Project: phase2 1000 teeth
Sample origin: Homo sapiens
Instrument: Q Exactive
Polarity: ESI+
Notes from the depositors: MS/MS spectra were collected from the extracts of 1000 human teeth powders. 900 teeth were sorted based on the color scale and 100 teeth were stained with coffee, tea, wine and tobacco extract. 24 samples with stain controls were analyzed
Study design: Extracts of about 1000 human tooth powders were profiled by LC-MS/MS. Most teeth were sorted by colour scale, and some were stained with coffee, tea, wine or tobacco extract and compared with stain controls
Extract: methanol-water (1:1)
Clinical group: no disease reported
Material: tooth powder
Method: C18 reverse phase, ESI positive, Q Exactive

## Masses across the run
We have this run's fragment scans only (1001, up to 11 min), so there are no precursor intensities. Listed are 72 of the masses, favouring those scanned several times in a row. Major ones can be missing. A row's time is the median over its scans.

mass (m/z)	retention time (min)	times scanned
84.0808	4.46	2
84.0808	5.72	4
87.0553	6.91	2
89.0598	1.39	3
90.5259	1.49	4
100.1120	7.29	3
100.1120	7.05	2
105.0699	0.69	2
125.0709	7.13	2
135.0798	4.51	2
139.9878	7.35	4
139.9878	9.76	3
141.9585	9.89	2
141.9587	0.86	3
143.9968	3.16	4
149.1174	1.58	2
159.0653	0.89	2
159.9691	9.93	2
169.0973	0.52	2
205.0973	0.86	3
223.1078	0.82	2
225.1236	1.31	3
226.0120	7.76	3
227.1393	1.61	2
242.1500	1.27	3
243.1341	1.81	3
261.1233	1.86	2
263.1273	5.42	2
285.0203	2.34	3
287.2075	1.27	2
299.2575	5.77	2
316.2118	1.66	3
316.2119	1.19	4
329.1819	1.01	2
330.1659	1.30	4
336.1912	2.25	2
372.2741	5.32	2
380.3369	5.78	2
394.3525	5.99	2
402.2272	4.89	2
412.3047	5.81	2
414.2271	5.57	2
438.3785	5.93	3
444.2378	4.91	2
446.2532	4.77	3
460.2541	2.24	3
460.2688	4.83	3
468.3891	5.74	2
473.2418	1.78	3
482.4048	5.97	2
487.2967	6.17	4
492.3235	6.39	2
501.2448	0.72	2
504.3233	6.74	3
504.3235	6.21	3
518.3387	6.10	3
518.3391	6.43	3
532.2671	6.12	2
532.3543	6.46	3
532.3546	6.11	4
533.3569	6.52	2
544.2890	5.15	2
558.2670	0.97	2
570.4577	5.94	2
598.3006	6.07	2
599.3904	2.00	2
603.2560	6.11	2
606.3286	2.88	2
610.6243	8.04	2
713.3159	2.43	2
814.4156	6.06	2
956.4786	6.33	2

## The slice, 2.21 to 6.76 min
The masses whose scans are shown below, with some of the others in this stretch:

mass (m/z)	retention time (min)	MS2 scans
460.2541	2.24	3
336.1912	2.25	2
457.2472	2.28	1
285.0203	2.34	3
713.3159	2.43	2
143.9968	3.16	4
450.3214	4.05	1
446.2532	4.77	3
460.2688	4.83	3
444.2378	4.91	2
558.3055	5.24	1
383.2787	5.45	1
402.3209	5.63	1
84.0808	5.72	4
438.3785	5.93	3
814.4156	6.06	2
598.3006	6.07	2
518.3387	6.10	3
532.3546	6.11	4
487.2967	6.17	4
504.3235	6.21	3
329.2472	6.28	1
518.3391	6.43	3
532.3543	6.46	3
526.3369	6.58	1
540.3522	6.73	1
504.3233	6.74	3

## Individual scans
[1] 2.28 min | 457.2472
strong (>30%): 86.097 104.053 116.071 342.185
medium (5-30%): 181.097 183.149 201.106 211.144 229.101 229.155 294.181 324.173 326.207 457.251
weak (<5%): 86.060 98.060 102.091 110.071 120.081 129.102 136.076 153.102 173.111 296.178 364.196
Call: Likely formula C21H36N4O5S ([M+H]+, ion C21H37N4O5S+). (p = 0.99). Likely class: Polypeptides.
Annotated peaks:
m/z 86.097 C5H12N+
m/z 104.053 C4H10NS+
m/z 116.071 C5H10NO2+
m/z 181.097 C9H13N2O2+
m/z 183.149 C10H19N2O+
m/z 201.106 C9H17N2OS+
m/z 211.144 C11H19N2O2+
m/z 229.155 C11H21N2O3+
m/z 294.181 C15H24N3O3+
m/z 324.173 C16H26N3O2S+
m/z 326.207 C16H28N3O4+
m/z 342.185 C16H28N3O3S+
m/z 457.251 C21H37N4O5S+ (precursor)
Chance of each structure for C21H36N4O5S [M+H]+:
CSCCC(N)C(=O)N1CCCC1C(=O)NC(CC(C)C)C(=O)N1CCCC1C(=O)O (in silico) (9%)
CCC(C)C(NC(=O)C1CCCN1C(=O)C(N)CCSC)C(=O)N1CCCC1C(=O)O (in silico) (5%)
something else (86%)

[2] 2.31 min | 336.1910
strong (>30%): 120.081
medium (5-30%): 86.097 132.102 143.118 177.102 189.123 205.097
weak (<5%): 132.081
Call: Likely formula C17H25N3O4 ([M+H]+, ion C17H26N3O4+). (p = 0.98).
Annotated peaks:
m/z 86.097 C5H12N+
m/z 120.081 C8H10N+
m/z 132.102 C6H14NO2+
m/z 143.118 C7H15N2O+
m/z 177.102 C10H13N2O+
m/z 189.123 C8H17N2O3+
m/z 205.097 C11H13N2O2+
Chance of each structure for C17H25N3O4 [M+H]+:
Gly-Phe-Leu, CC(C)CC(NC(=O)C(Cc1ccccc1)NC(=O)CN)C(=O)O (20%)
Gly-Phe-Ile, CCC(C)C(NC(=O)C(Cc1ccccc1)NC(=O)CN)C(=O)O (6%)
Phe-Gly-Leu, CC(C)CC(NC(=O)CNC(=O)C(N)Cc1ccccc1)C(=O)O (3%)
something else (71%)

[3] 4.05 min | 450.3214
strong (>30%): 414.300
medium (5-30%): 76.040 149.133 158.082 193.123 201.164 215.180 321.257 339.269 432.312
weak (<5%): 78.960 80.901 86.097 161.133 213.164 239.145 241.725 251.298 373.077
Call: C26H43NO5, [M+H]+: Glycoursodeoxycholic acid or an isomer (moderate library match). CC(CCC(=O)NCC(=O)O)C1CCC2C3C(O)CC4CC(O)CCC4(C)C3CCC12C Ambiguous: glycodeoxycholic acid (CC(CCC(=O)NCC(=O)O)C1CCC2C3CCC4CC(O)CCC4(C)C3CC(O)C12C) fits too. Belongs to Lipids and lipid-like molecules > Steroids and steroid derivatives.
Annotated peaks:
m/z 76.040 C2H6NO2+
m/z 149.133 C11H17+
m/z 158.082 C7H12NO3+
m/z 161.133 C12H17+
m/z 201.164 C15H21+
m/z 215.180 C16H23+
m/z 321.257 C24H33+
m/z 339.269 C24H35O+
m/z 414.300 C26H40NO3+
m/z 432.312 C26H42NO4+

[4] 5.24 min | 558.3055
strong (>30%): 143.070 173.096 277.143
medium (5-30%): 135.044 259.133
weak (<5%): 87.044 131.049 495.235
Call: Likely formula C31H40O8 ([M+NH4]+, ion C31H44NO8+). (p = 0.97). Likely class: Benzene and substituted derivatives.
Annotated peaks:
m/z 135.044 C8H7O2+
m/z 143.070 C7H11O3+
m/z 173.096 C12H13O+
m/z 259.133 C16H19O3+
m/z 277.143 C16H21O4+
Chance of each structure for C31H40O8 [M+NH4]+:
C=C(C)C(=O)OCC(O)COc1ccc(C(C)(C)c2ccc(OCC(COC(=O)C(=C)C)OCC)cc2)cc1 (in silico) (16%)
C=C(C)C(=O)OCC(O)COc1c(C)cc(Cc2cc(C)c(OCC(O)COC(=O)C(=C)C)c(C)c2)cc1C (7%)
something else (77%)

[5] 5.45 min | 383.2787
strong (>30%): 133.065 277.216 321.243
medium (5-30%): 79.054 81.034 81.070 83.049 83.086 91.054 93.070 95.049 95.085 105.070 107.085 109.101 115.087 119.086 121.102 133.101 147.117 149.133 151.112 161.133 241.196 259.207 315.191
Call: Likely formula C22H38O5 ([M+H]+, ion C22H39O5+). (p = 0.91). Likely class: Fatty Acyls.
Annotated peaks:
m/z 79.054 C6H7+
m/z 81.034 C5H5O+
m/z 81.070 C6H9+
m/z 83.049 C5H7O+
m/z 83.086 C6H11+
m/z 91.054 C7H7+
m/z 93.070 C7H9+
m/z 95.049 C6H7O+
m/z 95.085 C7H11+
m/z 105.070 C8H9+
m/z 107.085 C8H11+
m/z 109.101 C8H13+
m/z 119.086 C9H11+
m/z 121.102 C9H13+
m/z 133.065 C9H9O+
m/z 133.101 C10H13+
m/z 147.117 C11H15+
m/z 149.133 C11H17+
m/z 151.112 C10H15O+
m/z 161.133 C12H17+
m/z 277.216 C18H29O2+
m/z 321.243 C20H33O3+
Chance of each structure for C22H38O5 [M+H]+:
CCCCCC=CC=CC(=O)CCCCCCCC(=O)OCCOCCO (in silico) (13%)
CCCCCC(=O)C=CC=CCCCCCCCC(=O)OCCOCCO (in silico) (3%)
CCCCCC=CC(=O)C=CCCCCCCCC(=O)OCCOCCO (in silico) (3%)
something else (81%)

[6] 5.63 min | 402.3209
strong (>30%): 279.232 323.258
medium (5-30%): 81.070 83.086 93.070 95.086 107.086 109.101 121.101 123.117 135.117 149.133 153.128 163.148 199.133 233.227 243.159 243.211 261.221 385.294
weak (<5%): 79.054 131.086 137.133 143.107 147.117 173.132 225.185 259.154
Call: Likely formula C22H40O5 ([M+NH4]+, ion C22H44NO5+). (p = 0.96). Likely class: Fatty Acyls.
Annotated peaks:
m/z 79.054 C6H7+
m/z 81.070 C6H9+
m/z 83.086 C6H11+
m/z 93.070 C7H9+
m/z 95.086 C7H11+
m/z 107.086 C8H11+
m/z 109.101 C8H13+
m/z 121.101 C9H13+
m/z 123.117 C9H15+
m/z 135.117 C10H15+
m/z 137.133 C10H17+
m/z 147.117 C11H15+
m/z 149.133 C11H17+
m/z 153.128 C10H17O+
m/z 163.148 C12H19+
m/z 173.132 C13H17+
m/z 199.133 C11H19O3+
m/z 243.159 C13H23O4+
m/z 259.154 C13H23O5+
m/z 323.258 C20H35O3+
m/z 385.294 C22H41O5+
Chance of each structure for C22H40O5 [M+NH4]+:
CCCCCC=CCC1OC1CCCCCCCC(=O)OCCOCCO (in silico) (7%)
CCCCCC1OC1CC=CCCCCCCCC(=O)OCCOCCO (in silico) (3%)
something else (90%)

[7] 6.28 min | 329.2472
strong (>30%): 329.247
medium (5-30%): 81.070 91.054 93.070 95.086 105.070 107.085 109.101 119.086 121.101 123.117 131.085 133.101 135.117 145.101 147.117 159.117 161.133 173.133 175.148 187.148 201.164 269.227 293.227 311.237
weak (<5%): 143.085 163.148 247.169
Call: The ion is C22H33O2+. (p = 1.00). Likely class: Fatty Acyls.
Annotated peaks:
m/z 81.070 C6H9+
m/z 91.054 C7H7+
m/z 93.070 C7H9+
m/z 95.086 C7H11+
m/z 105.070 C8H9+
m/z 107.085 C8H11+
m/z 109.101 C8H13+
m/z 119.086 C9H11+
m/z 121.101 C9H13+
m/z 123.117 C9H15+
m/z 131.085 C10H11+
m/z 133.101 C10H13+
m/z 135.117 C10H15+
m/z 143.085 C11H11+
m/z 145.101 C11H13+
m/z 147.117 C11H15+
m/z 159.117 C12H15+
m/z 161.133 C12H17+
m/z 163.148 C12H19+
m/z 173.133 C13H17+
m/z 175.148 C13H19+
m/z 187.148 C14H19+
m/z 201.164 C15H21+
m/z 247.169 C16H23O2+
m/z 269.227 C20H29+
m/z 293.227 C22H29+
m/z 311.237 C22H31O+
m/z 329.247 C22H33O2+ (precursor)

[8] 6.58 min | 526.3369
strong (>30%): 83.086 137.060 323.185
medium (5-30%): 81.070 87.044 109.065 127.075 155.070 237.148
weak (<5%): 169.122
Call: Likely formula C28H44O8 ([M+NH4]+, ion C28H48NO8+). (p = 0.98).
Annotated peaks:
m/z 81.070 C6H9+
m/z 83.086 C6H11+
m/z 87.044 C4H7O2+
m/z 109.065 C7H9O+
m/z 127.075 C7H11O2+
m/z 137.060 C8H9O2+
m/z 155.070 C8H11O3+
m/z 169.122 C10H17O2+
m/z 237.148 C14H21O3+
m/z 323.185 C18H27O5+

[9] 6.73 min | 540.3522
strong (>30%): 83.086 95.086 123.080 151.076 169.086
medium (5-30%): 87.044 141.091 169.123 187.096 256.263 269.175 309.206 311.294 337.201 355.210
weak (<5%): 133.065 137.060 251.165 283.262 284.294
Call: Likely formula C29H46O8 ([M+NH4]+, ion C29H50NO8+). (p = 0.93). Likely class: Carboxylic acids and derivatives.
Annotated peaks:
m/z 83.086 C6H11+
m/z 87.044 C4H7O2+
m/z 95.086 C7H11+
m/z 123.080 C8H11O+
m/z 141.091 C8H13O2+
m/z 151.076 C9H11O2+
m/z 169.086 C9H13O3+
m/z 169.123 C10H17O2+
m/z 187.096 C9H15O4+
m/z 256.263 C16H34NO+
m/z 269.175 C15H25O4+
m/z 309.206 C18H29O4+
m/z 311.294 C20H39O2+
m/z 337.201 C19H29O5+
m/z 355.210 C19H31O6+

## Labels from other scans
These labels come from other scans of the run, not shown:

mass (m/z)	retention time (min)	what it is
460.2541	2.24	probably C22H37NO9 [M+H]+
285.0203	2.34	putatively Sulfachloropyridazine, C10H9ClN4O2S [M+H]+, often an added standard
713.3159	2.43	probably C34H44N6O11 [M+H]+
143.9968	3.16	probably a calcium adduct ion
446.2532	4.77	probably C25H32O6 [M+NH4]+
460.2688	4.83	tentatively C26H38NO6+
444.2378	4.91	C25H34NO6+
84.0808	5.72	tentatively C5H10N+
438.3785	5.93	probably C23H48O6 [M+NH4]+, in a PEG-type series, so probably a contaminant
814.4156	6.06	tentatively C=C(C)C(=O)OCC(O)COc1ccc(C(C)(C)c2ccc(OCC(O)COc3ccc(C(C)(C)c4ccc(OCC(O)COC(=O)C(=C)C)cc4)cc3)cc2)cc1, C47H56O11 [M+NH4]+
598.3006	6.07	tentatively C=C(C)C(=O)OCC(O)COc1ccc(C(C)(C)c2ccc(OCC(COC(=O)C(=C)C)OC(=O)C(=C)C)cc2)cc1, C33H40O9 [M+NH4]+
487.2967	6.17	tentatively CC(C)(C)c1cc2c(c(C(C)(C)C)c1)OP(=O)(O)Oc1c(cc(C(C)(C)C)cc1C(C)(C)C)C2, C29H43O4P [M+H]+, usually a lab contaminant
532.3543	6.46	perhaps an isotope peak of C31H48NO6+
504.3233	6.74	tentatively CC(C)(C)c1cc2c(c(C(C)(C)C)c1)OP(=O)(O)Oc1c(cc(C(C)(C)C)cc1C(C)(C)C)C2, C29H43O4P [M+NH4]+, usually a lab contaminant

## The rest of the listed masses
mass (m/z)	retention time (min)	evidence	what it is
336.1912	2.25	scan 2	probably C17H25N3O4 [M+H]+
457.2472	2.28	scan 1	probably C21H36N4O5S [M+H]+
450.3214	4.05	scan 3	tentatively Glycoursodeoxycholic acid or an isomer, C26H43NO5 [M+H]+
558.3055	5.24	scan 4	probably C31H40O8 [M+NH4]+
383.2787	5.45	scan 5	probably C22H38O5 [M+H]+
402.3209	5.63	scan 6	probably C22H40O5 [M+NH4]+
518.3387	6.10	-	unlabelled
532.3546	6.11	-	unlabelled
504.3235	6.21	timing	probably [M+NH4]+ of the molecule that gives 487.2967 (C29H43O4P), usually a lab contaminant
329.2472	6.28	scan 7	C22H33O2+
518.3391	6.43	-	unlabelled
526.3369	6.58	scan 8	probably C28H44O8 [M+NH4]+
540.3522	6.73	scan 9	probably C29H46O8 [M+NH4]+

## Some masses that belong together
- At 6.17 min, 2 masses probably come from one molecule, tentatively CC(C)(C)c1cc2c(c(C(C)(C)C)c1)OP(=O)(O)Oc1c(cc(C(C)(C)C)cc1C(C)(C)C)C2 (C29H43O4P), usually a lab contaminant: 487.2967 [M+H]+ and 504.3235 [M+NH4]+.